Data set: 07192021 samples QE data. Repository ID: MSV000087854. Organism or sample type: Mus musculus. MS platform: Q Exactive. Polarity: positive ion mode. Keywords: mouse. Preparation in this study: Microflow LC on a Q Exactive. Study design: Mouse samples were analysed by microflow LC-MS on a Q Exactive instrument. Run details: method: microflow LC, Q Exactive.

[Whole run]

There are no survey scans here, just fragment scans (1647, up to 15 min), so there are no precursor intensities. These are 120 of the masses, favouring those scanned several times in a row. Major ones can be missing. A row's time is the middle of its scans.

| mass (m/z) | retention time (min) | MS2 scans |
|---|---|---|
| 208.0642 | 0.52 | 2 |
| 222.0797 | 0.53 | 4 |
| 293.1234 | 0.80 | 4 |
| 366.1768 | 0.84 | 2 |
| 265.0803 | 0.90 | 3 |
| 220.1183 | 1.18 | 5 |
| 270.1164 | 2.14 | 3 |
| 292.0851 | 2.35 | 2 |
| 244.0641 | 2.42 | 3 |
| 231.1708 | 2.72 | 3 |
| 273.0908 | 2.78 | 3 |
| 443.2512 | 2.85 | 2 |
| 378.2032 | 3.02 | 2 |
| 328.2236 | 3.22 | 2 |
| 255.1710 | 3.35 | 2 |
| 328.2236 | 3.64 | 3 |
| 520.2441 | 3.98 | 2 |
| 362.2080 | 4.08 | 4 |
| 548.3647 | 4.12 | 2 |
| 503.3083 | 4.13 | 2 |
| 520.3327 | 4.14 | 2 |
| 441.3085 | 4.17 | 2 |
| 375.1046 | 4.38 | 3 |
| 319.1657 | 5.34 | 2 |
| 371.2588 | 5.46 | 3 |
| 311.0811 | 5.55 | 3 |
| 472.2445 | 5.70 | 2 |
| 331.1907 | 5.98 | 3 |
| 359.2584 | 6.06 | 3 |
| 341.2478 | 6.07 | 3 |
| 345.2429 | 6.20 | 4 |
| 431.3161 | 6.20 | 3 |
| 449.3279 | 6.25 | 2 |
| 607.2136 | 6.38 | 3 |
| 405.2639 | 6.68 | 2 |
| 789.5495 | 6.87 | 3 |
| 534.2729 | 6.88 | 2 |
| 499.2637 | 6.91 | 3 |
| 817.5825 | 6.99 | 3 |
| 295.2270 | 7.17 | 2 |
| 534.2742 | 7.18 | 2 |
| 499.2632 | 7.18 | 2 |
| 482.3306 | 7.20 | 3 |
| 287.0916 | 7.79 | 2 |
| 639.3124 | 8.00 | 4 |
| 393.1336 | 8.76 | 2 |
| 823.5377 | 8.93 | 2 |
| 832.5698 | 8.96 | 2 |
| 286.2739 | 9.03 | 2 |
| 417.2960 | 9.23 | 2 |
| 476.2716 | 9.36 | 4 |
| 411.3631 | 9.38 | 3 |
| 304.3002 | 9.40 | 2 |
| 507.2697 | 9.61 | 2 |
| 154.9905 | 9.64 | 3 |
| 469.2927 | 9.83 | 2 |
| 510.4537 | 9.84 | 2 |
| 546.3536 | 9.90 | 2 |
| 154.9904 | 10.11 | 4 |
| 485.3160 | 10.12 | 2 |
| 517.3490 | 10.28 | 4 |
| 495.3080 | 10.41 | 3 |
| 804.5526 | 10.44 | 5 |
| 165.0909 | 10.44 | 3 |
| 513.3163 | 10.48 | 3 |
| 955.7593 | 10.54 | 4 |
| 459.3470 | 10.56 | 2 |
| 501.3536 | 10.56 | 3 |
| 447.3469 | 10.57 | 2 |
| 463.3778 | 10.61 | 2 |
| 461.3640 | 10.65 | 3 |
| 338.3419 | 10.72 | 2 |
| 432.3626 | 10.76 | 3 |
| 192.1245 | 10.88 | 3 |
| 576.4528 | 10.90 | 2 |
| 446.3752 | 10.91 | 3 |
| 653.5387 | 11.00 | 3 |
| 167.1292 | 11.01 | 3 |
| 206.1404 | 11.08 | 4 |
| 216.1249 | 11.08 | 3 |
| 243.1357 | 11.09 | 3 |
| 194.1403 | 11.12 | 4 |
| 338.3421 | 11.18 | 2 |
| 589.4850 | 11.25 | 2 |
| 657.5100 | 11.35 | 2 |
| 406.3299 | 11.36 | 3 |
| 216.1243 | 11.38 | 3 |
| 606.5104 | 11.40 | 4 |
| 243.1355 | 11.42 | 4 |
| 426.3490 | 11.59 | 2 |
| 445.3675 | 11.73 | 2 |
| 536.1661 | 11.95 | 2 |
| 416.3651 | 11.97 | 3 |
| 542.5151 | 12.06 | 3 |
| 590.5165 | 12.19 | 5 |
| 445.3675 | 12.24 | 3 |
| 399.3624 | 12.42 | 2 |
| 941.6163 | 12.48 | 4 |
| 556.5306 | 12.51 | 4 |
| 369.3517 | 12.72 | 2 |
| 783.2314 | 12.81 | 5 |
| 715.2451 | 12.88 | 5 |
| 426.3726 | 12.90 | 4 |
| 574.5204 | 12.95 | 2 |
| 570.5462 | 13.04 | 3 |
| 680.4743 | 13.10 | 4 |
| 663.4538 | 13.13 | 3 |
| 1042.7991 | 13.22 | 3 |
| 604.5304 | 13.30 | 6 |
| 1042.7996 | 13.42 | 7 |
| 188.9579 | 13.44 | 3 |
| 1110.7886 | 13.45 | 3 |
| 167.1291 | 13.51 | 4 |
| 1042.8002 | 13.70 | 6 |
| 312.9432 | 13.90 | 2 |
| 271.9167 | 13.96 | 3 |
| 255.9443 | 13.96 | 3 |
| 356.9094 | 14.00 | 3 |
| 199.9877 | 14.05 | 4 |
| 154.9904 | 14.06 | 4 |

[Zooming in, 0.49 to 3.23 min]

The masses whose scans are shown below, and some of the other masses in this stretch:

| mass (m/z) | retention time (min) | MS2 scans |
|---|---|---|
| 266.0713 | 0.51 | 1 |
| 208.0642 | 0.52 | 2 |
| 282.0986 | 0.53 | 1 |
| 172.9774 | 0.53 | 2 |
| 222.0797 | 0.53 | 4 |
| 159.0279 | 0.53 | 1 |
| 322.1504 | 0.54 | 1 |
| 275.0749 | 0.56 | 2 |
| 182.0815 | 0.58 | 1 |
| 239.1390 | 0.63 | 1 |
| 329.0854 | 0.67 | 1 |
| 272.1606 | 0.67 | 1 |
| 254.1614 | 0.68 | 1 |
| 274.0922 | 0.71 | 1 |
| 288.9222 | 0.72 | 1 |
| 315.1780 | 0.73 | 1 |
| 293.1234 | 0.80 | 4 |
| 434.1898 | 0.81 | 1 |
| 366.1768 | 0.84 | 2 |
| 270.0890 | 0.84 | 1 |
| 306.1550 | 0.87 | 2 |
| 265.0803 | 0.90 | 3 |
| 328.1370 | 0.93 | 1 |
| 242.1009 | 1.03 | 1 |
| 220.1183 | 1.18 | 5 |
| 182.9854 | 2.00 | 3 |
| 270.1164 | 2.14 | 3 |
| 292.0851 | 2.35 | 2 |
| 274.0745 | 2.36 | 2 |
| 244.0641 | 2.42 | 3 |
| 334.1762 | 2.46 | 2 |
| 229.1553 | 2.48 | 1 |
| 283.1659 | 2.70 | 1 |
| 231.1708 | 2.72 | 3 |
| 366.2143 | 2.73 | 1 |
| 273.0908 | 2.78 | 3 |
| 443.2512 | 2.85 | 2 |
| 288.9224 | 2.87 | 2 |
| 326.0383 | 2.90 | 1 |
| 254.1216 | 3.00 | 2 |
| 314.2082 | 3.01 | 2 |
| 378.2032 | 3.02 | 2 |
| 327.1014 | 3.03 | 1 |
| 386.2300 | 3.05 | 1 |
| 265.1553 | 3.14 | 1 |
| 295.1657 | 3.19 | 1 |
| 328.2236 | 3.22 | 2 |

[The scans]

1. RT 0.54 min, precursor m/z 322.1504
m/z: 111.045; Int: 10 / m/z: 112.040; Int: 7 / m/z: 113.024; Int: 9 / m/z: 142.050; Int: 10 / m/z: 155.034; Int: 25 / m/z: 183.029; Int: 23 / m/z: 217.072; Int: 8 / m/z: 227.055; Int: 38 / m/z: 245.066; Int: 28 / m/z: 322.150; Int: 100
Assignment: Best ion formula, uncertain: C13H24NO8+.
Annotated peaks:
111.045 C6H7O2+
112.040 C5H6NO2+
113.024 C5H5O3+
142.050 C6H8NO3+ (loss of C7H16O5)
155.034 C7H7O4+
217.072 C9H13O6+ (loss of C4H11NO2)
227.055 C10H11O6+
245.066 C10H13O7+
322.150 C13H24NO8+ precursor

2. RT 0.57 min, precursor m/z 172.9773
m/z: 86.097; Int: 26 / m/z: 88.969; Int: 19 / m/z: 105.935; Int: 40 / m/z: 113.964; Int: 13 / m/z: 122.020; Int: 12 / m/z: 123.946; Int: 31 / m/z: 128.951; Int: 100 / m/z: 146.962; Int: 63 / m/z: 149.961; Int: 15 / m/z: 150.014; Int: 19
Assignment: Likely inorganic or metal-containing ion.

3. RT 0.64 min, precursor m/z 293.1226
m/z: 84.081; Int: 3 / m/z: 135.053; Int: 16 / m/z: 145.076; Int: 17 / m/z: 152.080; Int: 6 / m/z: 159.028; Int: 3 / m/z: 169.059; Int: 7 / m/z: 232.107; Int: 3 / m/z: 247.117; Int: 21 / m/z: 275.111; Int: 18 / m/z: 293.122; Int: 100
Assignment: Losses from the precursor: CH2O2 to 247.117. Small ions: 145.076 C9H9N2+, 84.081 C5H10N+.

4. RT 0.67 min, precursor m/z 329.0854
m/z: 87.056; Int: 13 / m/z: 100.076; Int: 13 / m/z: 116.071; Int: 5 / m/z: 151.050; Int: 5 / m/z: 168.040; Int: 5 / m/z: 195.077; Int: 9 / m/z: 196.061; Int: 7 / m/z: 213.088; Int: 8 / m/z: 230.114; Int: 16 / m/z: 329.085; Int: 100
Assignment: Small ions: 116.071 C5H10NO2+, 100.076 C5H10NO+, 87.056 C3H7N2O+.

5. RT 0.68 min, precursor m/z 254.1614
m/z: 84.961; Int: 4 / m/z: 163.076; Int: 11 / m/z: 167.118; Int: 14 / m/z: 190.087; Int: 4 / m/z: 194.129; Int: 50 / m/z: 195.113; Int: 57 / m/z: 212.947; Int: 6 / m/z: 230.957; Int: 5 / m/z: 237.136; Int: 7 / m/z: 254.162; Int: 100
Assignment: [M+H]+ of C11H19N5O2; a weak lead is Verpacamide A, NC(N)=NCCCC1NC(=O)C2CCCN2C1=O or something close to it. Likely class: Carboxylic acids and derivatives.
Annotated peaks:
167.118 C9H15N2O+ (loss of C2H5N3O)
194.129 C10H16N3O+ (loss of CH4N2O)
195.113 C10H15N2O2+ (loss of CH5N3)
237.136 C11H17N4O2+ (loss of NH3)
254.162 C11H20N5O2+ precursor

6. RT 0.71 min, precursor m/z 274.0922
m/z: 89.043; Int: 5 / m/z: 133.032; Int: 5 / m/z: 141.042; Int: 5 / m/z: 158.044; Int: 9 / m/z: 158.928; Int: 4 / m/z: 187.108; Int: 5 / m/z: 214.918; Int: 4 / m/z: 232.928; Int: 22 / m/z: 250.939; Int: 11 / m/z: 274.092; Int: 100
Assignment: Likely inorganic or metal-containing ion.

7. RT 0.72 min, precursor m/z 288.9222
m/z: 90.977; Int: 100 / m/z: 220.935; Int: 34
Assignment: Likely inorganic or metal-containing ion.

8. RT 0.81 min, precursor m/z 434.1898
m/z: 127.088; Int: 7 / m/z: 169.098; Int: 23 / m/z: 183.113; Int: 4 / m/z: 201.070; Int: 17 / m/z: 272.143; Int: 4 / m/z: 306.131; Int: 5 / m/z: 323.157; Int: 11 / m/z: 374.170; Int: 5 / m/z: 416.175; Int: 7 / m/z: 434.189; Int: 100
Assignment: Losses from the precursor: C2H4O2 to 374.170. Small ions: 169.098 C8H13N2O2+.

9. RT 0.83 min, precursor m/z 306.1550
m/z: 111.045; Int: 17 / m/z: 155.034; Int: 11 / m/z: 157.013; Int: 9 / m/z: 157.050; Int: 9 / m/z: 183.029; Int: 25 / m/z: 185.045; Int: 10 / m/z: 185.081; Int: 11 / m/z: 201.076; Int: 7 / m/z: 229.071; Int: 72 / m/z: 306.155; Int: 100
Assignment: Best ion formula, uncertain: C13H24NO7+.
Annotated peaks:
111.045 C6H7O2+ (loss of C7H17NO5)
155.034 C7H7O4+
157.013 C6H5O5+
157.050 C7H9O4+ (loss of C6H15NO3)
185.081 C9H13O4+ (loss of C4H11NO3)
201.076 C9H13O5+ (loss of C4H11NO2)
229.071 C10H13O6+
306.155 C13H24NO7+ precursor

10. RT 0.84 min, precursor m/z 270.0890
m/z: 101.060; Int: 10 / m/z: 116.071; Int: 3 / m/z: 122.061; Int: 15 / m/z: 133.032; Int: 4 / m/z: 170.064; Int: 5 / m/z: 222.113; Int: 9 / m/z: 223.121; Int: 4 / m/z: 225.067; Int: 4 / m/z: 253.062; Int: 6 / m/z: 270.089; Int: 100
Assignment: Formula candidates: C12H17NO4P+ 0.78. Losses from the precursor: NH3 to 253.062, CH3NO to 225.067. Small ions: 122.061 C7H8NO+, 116.071 C5H10NO2+, 101.060 C5H9O2+.

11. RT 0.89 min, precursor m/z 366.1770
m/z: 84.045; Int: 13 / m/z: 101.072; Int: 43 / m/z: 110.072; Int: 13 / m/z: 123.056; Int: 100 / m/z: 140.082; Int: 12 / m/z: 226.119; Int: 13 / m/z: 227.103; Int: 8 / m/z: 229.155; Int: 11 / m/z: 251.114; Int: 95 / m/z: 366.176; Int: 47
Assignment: Best ion formula, uncertain: C16H24N5O5+.
Possible structures for C16H23N5O5 [M+H]+ (probability):
NC(=O)CCC(NC(=O)CCc1cnc[nH]1)C(=O)N1CCCC1C(=O)O (in silico) (0.19)
not listed (0.81)
Annotated peaks:
84.045 C4H6NO+
101.072 C4H9N2O+
110.072 C5H8N3+
123.056 C6H7N2O+
140.082 C6H10N3O+
226.119 C10H16N3O3+ (loss of C6H8N2O2)
227.103 C10H15N2O4+ (loss of C6H9N3O)
229.155 C11H21N2O3+ (loss of C5H3N3O2)
251.114 C11H15N4O3+ (loss of C5H9NO2)
366.176 C16H24N5O5+ precursor

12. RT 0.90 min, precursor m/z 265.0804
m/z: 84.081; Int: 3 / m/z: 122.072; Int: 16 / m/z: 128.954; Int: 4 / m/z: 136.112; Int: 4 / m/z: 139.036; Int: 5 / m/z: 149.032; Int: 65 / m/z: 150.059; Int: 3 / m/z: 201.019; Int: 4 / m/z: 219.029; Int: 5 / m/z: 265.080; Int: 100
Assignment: Likely Thymidine, Cc1cn(C2CC(O)C(CO)O2)c(=O)[nH]c1=O (C10H14N2O5, [M+Na]+). Likely class: Pyrimidine nucleosides.
Possible structures for C10H14N2O5 [M+Na]+ (probability):
Thymidine, Cc1cn(C2CC(O)C(CO)O2)c(=O)[nH]c1=O (0.76)
not listed (0.24)
Annotated peaks:
84.081 C5H10N+ (loss of C5H4NNaO5)
149.032 C5H6N2NaO2+ (loss of C5H8O3)
265.080 C10H14N2NaO5+ precursor

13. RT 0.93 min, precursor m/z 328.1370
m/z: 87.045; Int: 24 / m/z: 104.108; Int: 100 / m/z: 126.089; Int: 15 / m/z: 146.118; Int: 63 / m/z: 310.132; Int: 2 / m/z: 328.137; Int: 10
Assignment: Best ion formula, uncertain: C13H23NNaO7+. This ion alone may not settle the call.
Annotated peaks:
87.045 C4H7O2+
104.108 C5H14NO+
126.089 C5H13NNaO+
146.118 C7H16NO2+ (loss of C6H7NaO5)
328.137 C13H23NNaO7+ precursor

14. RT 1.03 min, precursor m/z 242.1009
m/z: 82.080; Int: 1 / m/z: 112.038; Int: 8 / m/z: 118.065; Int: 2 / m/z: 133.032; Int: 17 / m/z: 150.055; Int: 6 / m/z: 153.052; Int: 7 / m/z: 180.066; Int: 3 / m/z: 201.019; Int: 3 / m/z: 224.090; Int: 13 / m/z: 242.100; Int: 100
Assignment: Best ion formula, uncertain: C9H17NNaO5+.
Annotated peaks:
112.038 C3H7NNaO2+ (loss of C6H10O3)
118.065 C8H8N+
150.055 C8H8NO2+
153.052 C6H10NaO3+ (loss of C3H7NO2)
224.090 C9H15NNaO4+ (loss of H2O)
242.100 C9H17NNaO5+ precursor

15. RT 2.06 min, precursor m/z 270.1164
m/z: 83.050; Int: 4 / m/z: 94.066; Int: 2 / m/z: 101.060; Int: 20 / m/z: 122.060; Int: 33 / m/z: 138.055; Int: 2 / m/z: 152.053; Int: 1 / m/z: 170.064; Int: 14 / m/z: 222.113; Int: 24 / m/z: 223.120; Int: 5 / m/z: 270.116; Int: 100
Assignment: Formula candidates: C13H20NO3S+ 0.82. Top candidate: [M+H]+ of C13H19NO3S. If C13H20NO3S+: peaks explained: 222.113 C12H16NO3+, 170.064 C8H12NOS+, 138.055 C7H8NO2+, 122.060 C7H8NO+, 101.060 C5H9O2+, 94.066 C6H8N+, 83.050 C5H7O+. Losses from the precursor: CH4S to 222.113.

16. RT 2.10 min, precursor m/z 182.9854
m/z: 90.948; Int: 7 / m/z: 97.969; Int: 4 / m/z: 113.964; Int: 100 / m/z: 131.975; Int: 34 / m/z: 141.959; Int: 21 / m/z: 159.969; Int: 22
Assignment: Likely inorganic or metal-containing ion.

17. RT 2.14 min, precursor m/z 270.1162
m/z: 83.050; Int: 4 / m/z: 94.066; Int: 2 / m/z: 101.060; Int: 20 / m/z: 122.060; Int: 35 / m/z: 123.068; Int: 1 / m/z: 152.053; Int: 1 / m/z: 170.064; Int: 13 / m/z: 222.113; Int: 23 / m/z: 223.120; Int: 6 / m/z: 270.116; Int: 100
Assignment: Formula candidates: C13H20NO3S+ 0.90. Top candidate: [M+H]+ of C13H19NO3S. If C13H20NO3S+: fragments: 222.113 C12H16NO3+, 170.064 C8H12NOS+, 122.060 C7H8NO+, 101.060 C5H9O2+, 94.066 C6H8N+, 83.050 C5H7O+. Losses from the precursor: CH4S to 222.113.

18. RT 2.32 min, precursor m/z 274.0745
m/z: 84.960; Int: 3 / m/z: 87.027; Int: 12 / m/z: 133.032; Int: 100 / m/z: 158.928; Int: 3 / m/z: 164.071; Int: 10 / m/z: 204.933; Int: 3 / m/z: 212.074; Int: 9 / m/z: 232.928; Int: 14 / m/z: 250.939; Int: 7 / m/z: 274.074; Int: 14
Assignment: Best ion formula, uncertain: C11H16NO5S+. Likely class: Carboxylic acids and derivatives.
Annotated peaks:
87.027 C4H7S+ (loss of C7H9NO5)
133.032 C5H9O2S+ (loss of C6H7NO3)
164.071 C9H10NO2+ (loss of C2H6O3S)
212.074 C10H14NO2S+ (loss of CH2O3)
274.074 C11H16NO5S+ precursor

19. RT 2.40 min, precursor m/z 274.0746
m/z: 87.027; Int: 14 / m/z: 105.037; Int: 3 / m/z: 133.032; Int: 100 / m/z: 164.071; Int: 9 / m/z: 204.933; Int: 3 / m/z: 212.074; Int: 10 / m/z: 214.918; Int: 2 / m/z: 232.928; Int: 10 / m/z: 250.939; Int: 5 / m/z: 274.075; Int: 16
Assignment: Best ion formula, uncertain: C11H16NO5S+. Likely class: Carboxylic acids and derivatives.
Annotated peaks:
87.027 C4H7S+ (loss of C7H9NO5)
133.032 C5H9O2S+ (loss of C6H7NO3)
164.071 C9H10NO2+ (loss of C2H6O3S)
212.074 C10H14NO2S+ (loss of CH2O3)
274.075 C11H16NO5S+ precursor

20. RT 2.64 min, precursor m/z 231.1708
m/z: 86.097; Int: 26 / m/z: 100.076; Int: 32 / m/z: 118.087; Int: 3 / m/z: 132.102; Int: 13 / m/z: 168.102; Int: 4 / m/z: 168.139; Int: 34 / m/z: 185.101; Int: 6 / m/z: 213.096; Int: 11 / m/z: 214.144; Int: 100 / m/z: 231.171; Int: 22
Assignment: [M+H]+ of C11H22N2O3; a weak lead is 2-(5-aminopentanoylamino)-4-methylpentanoic acid, CC(C)CC(NC(=O)CCCCN)C(=O)O or something close to it.
Annotated peaks:
86.097 C5H12N+ (loss of C6H11NO3)
100.076 C5H10NO+ (loss of C6H13NO2)
132.102 C6H14NO2+ (loss of C5H9NO)
168.139 C10H18NO+ (loss of CH5NO2)
214.144 C11H20NO3+ (loss of NH3)
231.171 C11H23N2O3+ precursor

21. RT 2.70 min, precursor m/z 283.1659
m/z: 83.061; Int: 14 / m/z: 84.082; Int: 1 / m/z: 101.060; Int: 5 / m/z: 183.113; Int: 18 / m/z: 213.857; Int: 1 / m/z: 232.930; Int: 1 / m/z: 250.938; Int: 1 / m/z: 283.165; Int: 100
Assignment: Best ion formula, uncertain: C14H23N2O4+.
Possible structures for C14H23N2O4 [M]+ (probability):
Cc1n(CCCCC(=O)O)cc[n+]1CCCCC(=O)O (in silico) (0.16)
not listed (0.84)
Annotated peaks:
83.061 C4H7N2+
101.060 C5H9O2+ (loss of C9H14N2O2)
183.113 C9H15N2O2+ (loss of C5H8O2)
283.165 C14H23N2O4+ precursor

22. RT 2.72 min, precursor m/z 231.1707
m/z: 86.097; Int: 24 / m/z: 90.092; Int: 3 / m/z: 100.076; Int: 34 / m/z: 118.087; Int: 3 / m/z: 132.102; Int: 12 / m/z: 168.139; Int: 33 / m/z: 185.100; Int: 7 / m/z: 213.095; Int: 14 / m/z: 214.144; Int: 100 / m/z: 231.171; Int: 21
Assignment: [M+H]+ of C11H22N2O3; a weak lead is 2-(5-aminopentanoylamino)-4-methylpentanoic acid, CC(C)CC(NC(=O)CCCCN)C(=O)O or something close to it.
Annotated peaks:
86.097 C5H12N+ (loss of C6H11NO3)
100.076 C5H10NO+ (loss of C6H13NO2)
132.102 C6H14NO2+ (loss of C5H9NO)
168.139 C10H18NO+ (loss of CH5NO2)
214.144 C11H20NO3+ (loss of NH3)
231.171 C11H23N2O3+ precursor

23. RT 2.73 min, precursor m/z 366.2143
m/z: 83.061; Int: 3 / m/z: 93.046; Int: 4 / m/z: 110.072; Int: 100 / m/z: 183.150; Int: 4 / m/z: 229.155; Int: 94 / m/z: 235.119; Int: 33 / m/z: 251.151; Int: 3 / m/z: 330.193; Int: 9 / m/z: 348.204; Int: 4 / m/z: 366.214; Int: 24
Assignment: Likely formula C17H27N5O4 ([M+H]+, ion C17H28N5O4+).
Possible structures for C17H27N5O4 [M+H]+ (probability):
CC(C)CC(NC(=O)C1CCCN1C(=O)C(N)Cc1cnc[nH]1)C(=O)O (0.29)
CCC(C)C(NC(=O)C1CCCN1C(=O)C(N)Cc1cnc[nH]1)C(=O)O (0.21)
not listed (0.50)
Annotated peaks:
110.072 C5H8N3+
229.155 C11H21N2O3+ (loss of C6H7N3O)
235.119 C11H15N4O2+ (loss of C6H13NO2)
330.193 C17H24N5O2+ (loss of 2 H2O)
366.214 C17H28N5O4+ precursor

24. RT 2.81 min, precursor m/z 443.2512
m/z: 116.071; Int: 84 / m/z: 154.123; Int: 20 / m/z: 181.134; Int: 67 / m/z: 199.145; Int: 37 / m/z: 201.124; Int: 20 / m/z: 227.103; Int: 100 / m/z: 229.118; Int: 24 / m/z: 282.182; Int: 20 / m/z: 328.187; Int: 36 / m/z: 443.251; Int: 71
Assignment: Likely formula C20H34N4O7 ([M+H]+, ion C20H35N4O7+).
Annotated peaks:
116.071 C5H10NO2+
154.123 C9H16NO+
181.134 C10H17N2O+
199.145 C10H19N2O2+
201.124 C9H17N2O3+
227.103 C10H15N2O4+
229.118 C10H17N2O4+
282.182 C14H24N3O3+ (loss of C6H11NO4)
328.187 C15H26N3O5+ (loss of C5H9NO2)
443.251 C20H35N4O7+ precursor

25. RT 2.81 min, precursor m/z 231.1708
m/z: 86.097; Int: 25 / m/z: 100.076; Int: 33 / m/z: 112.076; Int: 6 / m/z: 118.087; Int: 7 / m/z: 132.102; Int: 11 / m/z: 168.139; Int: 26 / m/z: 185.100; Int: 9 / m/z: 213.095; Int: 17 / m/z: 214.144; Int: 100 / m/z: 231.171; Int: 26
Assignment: [M+H]+ of C11H22N2O3; a weak lead is 2-(5-aminopentanoylamino)-4-methylpentanoic acid, CC(C)CC(NC(=O)CCCCN)C(=O)O or something close to it. Likely class: Carboxylic acids and derivatives.
Annotated peaks:
86.097 C5H12N+ (loss of C6H11NO3)
100.076 C5H10NO+ (loss of C6H13NO2)
112.076 C6H10NO+ (loss of C5H13NO2)
118.087 C5H12NO2+ (loss of C6H11NO)
132.102 C6H14NO2+ (loss of C5H9NO)
168.139 C10H18NO+ (loss of CH5NO2)
214.144 C11H20NO3+ (loss of NH3)
231.171 C11H23N2O3+ precursor

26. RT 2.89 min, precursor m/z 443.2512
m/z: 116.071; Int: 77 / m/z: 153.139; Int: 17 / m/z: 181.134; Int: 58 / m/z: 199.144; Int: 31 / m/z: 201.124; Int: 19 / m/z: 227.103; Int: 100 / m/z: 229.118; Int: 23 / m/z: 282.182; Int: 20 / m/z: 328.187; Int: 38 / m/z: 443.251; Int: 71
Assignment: Likely formula C20H34N4O7 ([M+H]+, ion C20H35N4O7+).
Annotated peaks:
116.071 C5H10NO2+
153.139 C9H17N2+
181.134 C10H17N2O+
199.144 C10H19N2O2+
201.124 C9H17N2O3+
227.103 C10H15N2O4+
229.118 C10H17N2O4+
282.182 C14H24N3O3+ (loss of C6H11NO4)
328.187 C15H26N3O5+ (loss of C5H9NO2)
443.251 C20H35N4O7+ precursor

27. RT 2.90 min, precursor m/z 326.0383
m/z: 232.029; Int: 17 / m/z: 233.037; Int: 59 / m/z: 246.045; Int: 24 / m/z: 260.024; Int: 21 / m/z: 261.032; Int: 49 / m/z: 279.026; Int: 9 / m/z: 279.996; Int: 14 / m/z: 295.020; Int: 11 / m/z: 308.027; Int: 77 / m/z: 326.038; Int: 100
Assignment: Likely Urothion, CSc1c(C(O)CO)sc2nc3nc(N)[nH]c(=O)c3nc12 (C11H11N5O3S2, [M+H]+). Likely class: Pteridines and derivatives.
Possible structures for C11H11N5O3S2 [M+H]+ (probability):
Urothion, CSc1c(C(O)CO)sc2nc3nc(N)[nH]c(=O)c3nc12 (0.76)
not listed (0.24)
Annotated peaks:
232.029 C9H6N5OS+ (loss of C2H6O2S)
233.037 C9H7N5OS+•
246.045 C10H8N5OS+ (loss of CH4O2S)
260.024 C10H6N5O2S+
261.032 C10H7N5O2S+•
279.026 C10H9N5OS2+•
279.996 C9H6N5O2S2+ (loss of C2H6O)
295.020 C10H9N5O2S2+•
308.027 C11H10N5O2S2+ (loss of H2O)
326.038 C11H12N5O3S2+ precursor

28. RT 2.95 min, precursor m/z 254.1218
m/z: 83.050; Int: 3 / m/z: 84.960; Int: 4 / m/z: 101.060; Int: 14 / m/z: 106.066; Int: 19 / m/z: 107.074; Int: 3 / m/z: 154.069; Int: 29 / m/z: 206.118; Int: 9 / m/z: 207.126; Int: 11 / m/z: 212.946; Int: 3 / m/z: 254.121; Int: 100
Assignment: Formula candidates: C13H20NO2S+ 0.56. Top candidate: [M+H]+ of C13H19NO2S. If C13H20NO2S+: fragments: 206.118 C12H16NO2+, 154.069 C8H12NS+, 106.066 C7H8N+, 101.060 C5H9O2+, 83.050 C5H7O+. Losses from the precursor: CH4S to 206.118.

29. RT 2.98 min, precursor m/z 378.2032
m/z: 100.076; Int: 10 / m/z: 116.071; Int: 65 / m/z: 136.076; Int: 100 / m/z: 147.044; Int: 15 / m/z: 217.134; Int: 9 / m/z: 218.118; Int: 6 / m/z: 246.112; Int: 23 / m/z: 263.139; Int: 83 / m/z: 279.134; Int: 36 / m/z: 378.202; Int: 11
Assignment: [M+H]+ of C19H27N3O5; a weak lead is Val-Tyr-Pro, CC(C)C(N)C(=O)NC(Cc1ccc(O)cc1)C(=O)N1CCCC1C(=O)O or something close to it. Likely class: Carboxylic acids and derivatives.
Possible structures for C19H27N3O5 [M+H]+ (probability):
Val-Tyr-Pro, CC(C)C(N)C(=O)NC(Cc1ccc(O)cc1)C(=O)N1CCCC1C(=O)O (0.13)
NCCCCC(=O)NC(Cc1ccc(O)cc1)C(=O)N1CCCC1C(=O)O (in silico) (0.11)
Tyr-Val-Pro, CC(C)C(NC(=O)C(N)Cc1ccc(O)cc1)C(=O)N1CCCC1C(=O)O (0.07)
not listed (0.69)
Annotated peaks:
100.076 C5H10NO+
116.071 C5H10NO2+
136.076 C8H10NO+
147.044 C9H7O2+
217.134 C13H17N2O+ (loss of C6H11NO4)
218.118 C13H16NO2+ (loss of C6H12N2O3)
246.112 C14H16NO3+ (loss of C5H12N2O2)
263.139 C14H19N2O3+ (loss of C5H9NO2)
279.134 C14H19N2O4+ (loss of C5H9NO)
378.202 C19H28N3O5+ precursor

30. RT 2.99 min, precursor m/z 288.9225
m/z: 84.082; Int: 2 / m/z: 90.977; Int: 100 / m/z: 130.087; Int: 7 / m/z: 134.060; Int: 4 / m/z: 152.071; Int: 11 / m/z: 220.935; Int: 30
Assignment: Unassigned.

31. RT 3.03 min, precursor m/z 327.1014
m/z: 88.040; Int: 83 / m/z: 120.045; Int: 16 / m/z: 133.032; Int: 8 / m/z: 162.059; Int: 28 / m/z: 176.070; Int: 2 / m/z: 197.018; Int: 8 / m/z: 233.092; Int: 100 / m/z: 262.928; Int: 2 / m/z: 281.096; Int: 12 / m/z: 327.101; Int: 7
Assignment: Likely formula C14H18N2O5S ([M+H]+, ion C14H19N2O5S+). Likely class: Carboxylic acids and derivatives.
Annotated peaks:
88.040 C3H6NO2+
120.045 C7H6NO+
133.032 C5H9O2S+ (loss of C9H10N2O3)
162.059 C6H12NO2S+ (loss of C8H7NO3)
233.092 C12H13N2O3+ (loss of C2H6O2S)
281.096 C13H17N2O3S+ (loss of CH2O2)
327.101 C14H19N2O5S+ precursor

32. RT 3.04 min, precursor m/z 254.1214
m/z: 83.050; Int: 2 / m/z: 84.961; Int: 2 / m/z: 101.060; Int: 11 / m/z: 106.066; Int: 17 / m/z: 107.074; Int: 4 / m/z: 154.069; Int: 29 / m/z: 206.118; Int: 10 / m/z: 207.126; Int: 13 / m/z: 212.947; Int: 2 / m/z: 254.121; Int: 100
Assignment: Formula candidates: C13H20NO2S+ 0.90. Top candidate: [M+H]+ of C13H19NO2S. If C13H20NO2S+: fragments: 206.118 C12H16NO2+, 154.069 C8H12NS+, 106.066 C7H8N+, 101.060 C5H9O2+, 83.050 C5H7O+. Losses from the precursor: CH4S to 206.118.

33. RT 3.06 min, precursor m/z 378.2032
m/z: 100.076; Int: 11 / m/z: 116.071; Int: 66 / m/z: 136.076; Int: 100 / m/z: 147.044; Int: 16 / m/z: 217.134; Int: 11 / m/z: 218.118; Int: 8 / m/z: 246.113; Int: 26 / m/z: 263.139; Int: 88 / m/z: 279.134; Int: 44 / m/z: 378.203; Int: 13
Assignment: [M+H]+ of C19H27N3O5; a weak lead is Val-Tyr-Pro, CC(C)C(N)C(=O)NC(Cc1ccc(O)cc1)C(=O)N1CCCC1C(=O)O or something close to it. Likely class: Carboxylic acids and derivatives.
Possible structures for C19H27N3O5 [M+H]+ (probability):
Val-Tyr-Pro, CC(C)C(N)C(=O)NC(Cc1ccc(O)cc1)C(=O)N1CCCC1C(=O)O (0.13)
NCCCCC(=O)NC(Cc1ccc(O)cc1)C(=O)N1CCCC1C(=O)O (in silico) (0.11)
Tyr-Val-Pro, CC(C)C(NC(=O)C(N)Cc1ccc(O)cc1)C(=O)N1CCCC1C(=O)O (0.07)
not listed (0.69)
Annotated peaks:
100.076 C5H10NO+
116.071 C5H10NO2+
136.076 C8H10NO+
147.044 C9H7O2+
217.134 C13H17N2O+ (loss of C6H11NO4)
218.118 C13H16NO2+ (loss of C6H12N2O3)
246.113 C14H16NO3+ (loss of C5H12N2O2)
263.139 C14H19N2O3+ (loss of C5H9NO2)
279.134 C14H19N2O4+ (loss of C5H9NO)
378.203 C19H28N3O5+ precursor

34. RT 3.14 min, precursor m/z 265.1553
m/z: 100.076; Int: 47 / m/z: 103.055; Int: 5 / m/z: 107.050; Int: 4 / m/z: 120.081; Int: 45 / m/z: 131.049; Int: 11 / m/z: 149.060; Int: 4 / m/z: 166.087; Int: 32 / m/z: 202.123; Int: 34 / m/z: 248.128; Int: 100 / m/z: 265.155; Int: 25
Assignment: [M+H]+ of C14H20N2O3; best candidate, uncertain: 2-(5-aminopentanoylamino)-3-phenylpropanoic acid, NCCCCC(=O)NC(Cc1ccccc1)C(=O)O. Likely class: Carboxylic acids and derivatives.
Possible structures for C14H20N2O3 [M+H]+ (probability):
2-(5-aminopentanoylamino)-3-phenylpropanoic acid, NCCCCC(=O)NC(Cc1ccccc1)C(=O)O (0.60)
not listed (0.40)
Annotated peaks:
100.076 C5H10NO+ (loss of C9H11NO2)
103.055 C8H7+ (loss of C6H14N2O3)
120.081 C8H10N+ (loss of C6H11NO3)
131.049 C9H7O+ (loss of C5H14N2O2)
149.060 C9H9O2+ (loss of C5H12N2O)
166.087 C9H12NO2+ (loss of C5H9NO)
202.123 C13H16NO+ (loss of CH5NO2)
248.128 C14H18NO3+ (loss of NH3)
265.155 C14H21N2O3+ precursor

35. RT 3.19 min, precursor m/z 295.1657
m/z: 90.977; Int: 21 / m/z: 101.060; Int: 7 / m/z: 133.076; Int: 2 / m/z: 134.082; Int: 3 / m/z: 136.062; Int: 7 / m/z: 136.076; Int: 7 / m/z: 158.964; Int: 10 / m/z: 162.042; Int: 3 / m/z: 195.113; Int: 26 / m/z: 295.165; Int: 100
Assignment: Best ion formula, uncertain: C15H23N2O4+. The call may need more than this one scan.

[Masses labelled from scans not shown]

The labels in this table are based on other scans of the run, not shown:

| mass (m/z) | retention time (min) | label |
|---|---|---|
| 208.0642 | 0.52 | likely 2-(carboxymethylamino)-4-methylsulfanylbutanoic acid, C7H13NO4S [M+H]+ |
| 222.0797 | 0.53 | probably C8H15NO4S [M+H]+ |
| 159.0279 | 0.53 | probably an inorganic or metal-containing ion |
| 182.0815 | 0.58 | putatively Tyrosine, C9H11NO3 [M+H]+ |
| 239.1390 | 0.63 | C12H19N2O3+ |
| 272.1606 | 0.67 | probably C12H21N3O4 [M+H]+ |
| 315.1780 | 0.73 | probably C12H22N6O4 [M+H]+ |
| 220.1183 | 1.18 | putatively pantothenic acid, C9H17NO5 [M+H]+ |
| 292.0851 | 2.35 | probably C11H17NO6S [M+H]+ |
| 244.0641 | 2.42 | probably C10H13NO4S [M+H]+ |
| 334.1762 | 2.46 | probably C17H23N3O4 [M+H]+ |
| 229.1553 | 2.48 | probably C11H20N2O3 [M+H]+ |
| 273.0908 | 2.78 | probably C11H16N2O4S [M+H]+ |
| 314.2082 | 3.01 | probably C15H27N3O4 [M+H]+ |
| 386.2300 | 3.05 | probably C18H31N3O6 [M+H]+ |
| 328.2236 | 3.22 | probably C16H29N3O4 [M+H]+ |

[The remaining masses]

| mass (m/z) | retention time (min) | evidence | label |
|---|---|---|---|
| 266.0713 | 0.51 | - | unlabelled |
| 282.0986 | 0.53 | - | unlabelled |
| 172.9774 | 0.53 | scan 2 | probably an inorganic or metal-containing ion |
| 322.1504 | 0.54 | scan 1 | tentatively C13H24NO8+ |
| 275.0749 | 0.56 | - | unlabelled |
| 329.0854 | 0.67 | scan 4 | unlabelled |
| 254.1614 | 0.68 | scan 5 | tentatively Verpacamide A or an isomer, C11H19N5O2 [M+H]+ |
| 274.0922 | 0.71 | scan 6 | probably an inorganic or metal-containing ion |
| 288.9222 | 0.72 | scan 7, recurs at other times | probably an inorganic or metal-containing ion (perhaps background, or a peak's tail) |
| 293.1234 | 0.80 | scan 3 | unlabelled |
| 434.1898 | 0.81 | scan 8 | unlabelled |
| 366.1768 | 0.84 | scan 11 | tentatively C16H24N5O5+ |
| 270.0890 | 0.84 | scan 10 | unlabelled |
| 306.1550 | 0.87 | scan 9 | tentatively C13H24NO7+ |
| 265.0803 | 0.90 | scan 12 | likely Thymidine, C10H14N2O5 [M+Na]+ |
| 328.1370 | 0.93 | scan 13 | tentatively C13H23NNaO7+ |
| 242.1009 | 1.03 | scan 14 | tentatively C9H17NNaO5+ |
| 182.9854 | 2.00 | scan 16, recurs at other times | probably an inorganic or metal-containing ion (perhaps background, or a peak's tail) |
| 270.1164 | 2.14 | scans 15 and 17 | unlabelled |
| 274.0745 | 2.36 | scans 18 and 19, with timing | probably [M+H-H2O]+ of the molecule that gives 292.0851 (C11H17NO6S) |
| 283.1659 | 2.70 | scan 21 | tentatively C14H23N2O4+ |
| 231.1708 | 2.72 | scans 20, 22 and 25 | tentatively 2-(5-aminopentanoylamino)-4-methylpentanoic acid or an isomer, C11H22N2O3 [M+H]+ |
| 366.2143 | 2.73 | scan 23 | probably C17H27N5O4 [M+H]+ |
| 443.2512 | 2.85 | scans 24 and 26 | probably C20H34N4O7 [M+H]+ |
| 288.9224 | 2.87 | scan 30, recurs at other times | unlabelled (perhaps background, or a peak's tail) |
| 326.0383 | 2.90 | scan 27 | likely Urothion, C11H11N5O3S2 [M+H]+ |
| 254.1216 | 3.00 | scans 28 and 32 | unlabelled |
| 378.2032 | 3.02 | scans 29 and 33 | tentatively Val-Tyr-Pro or an isomer, C19H27N3O5 [M+H]+ |
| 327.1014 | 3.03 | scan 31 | probably C14H18N2O5S [M+H]+ |
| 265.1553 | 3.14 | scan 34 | tentatively 2-(5-aminopentanoylamino)-3-phenylpropanoic acid, C14H20N2O3 [M+H]+ |
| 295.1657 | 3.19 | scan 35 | tentatively C15H23N2O4+ |

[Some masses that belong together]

- At 2.35 min, 2 masses probably come from one molecule, C11H17NO6S: 292.0851 [M+H]+ and 274.0745 [M+H-H2O]+.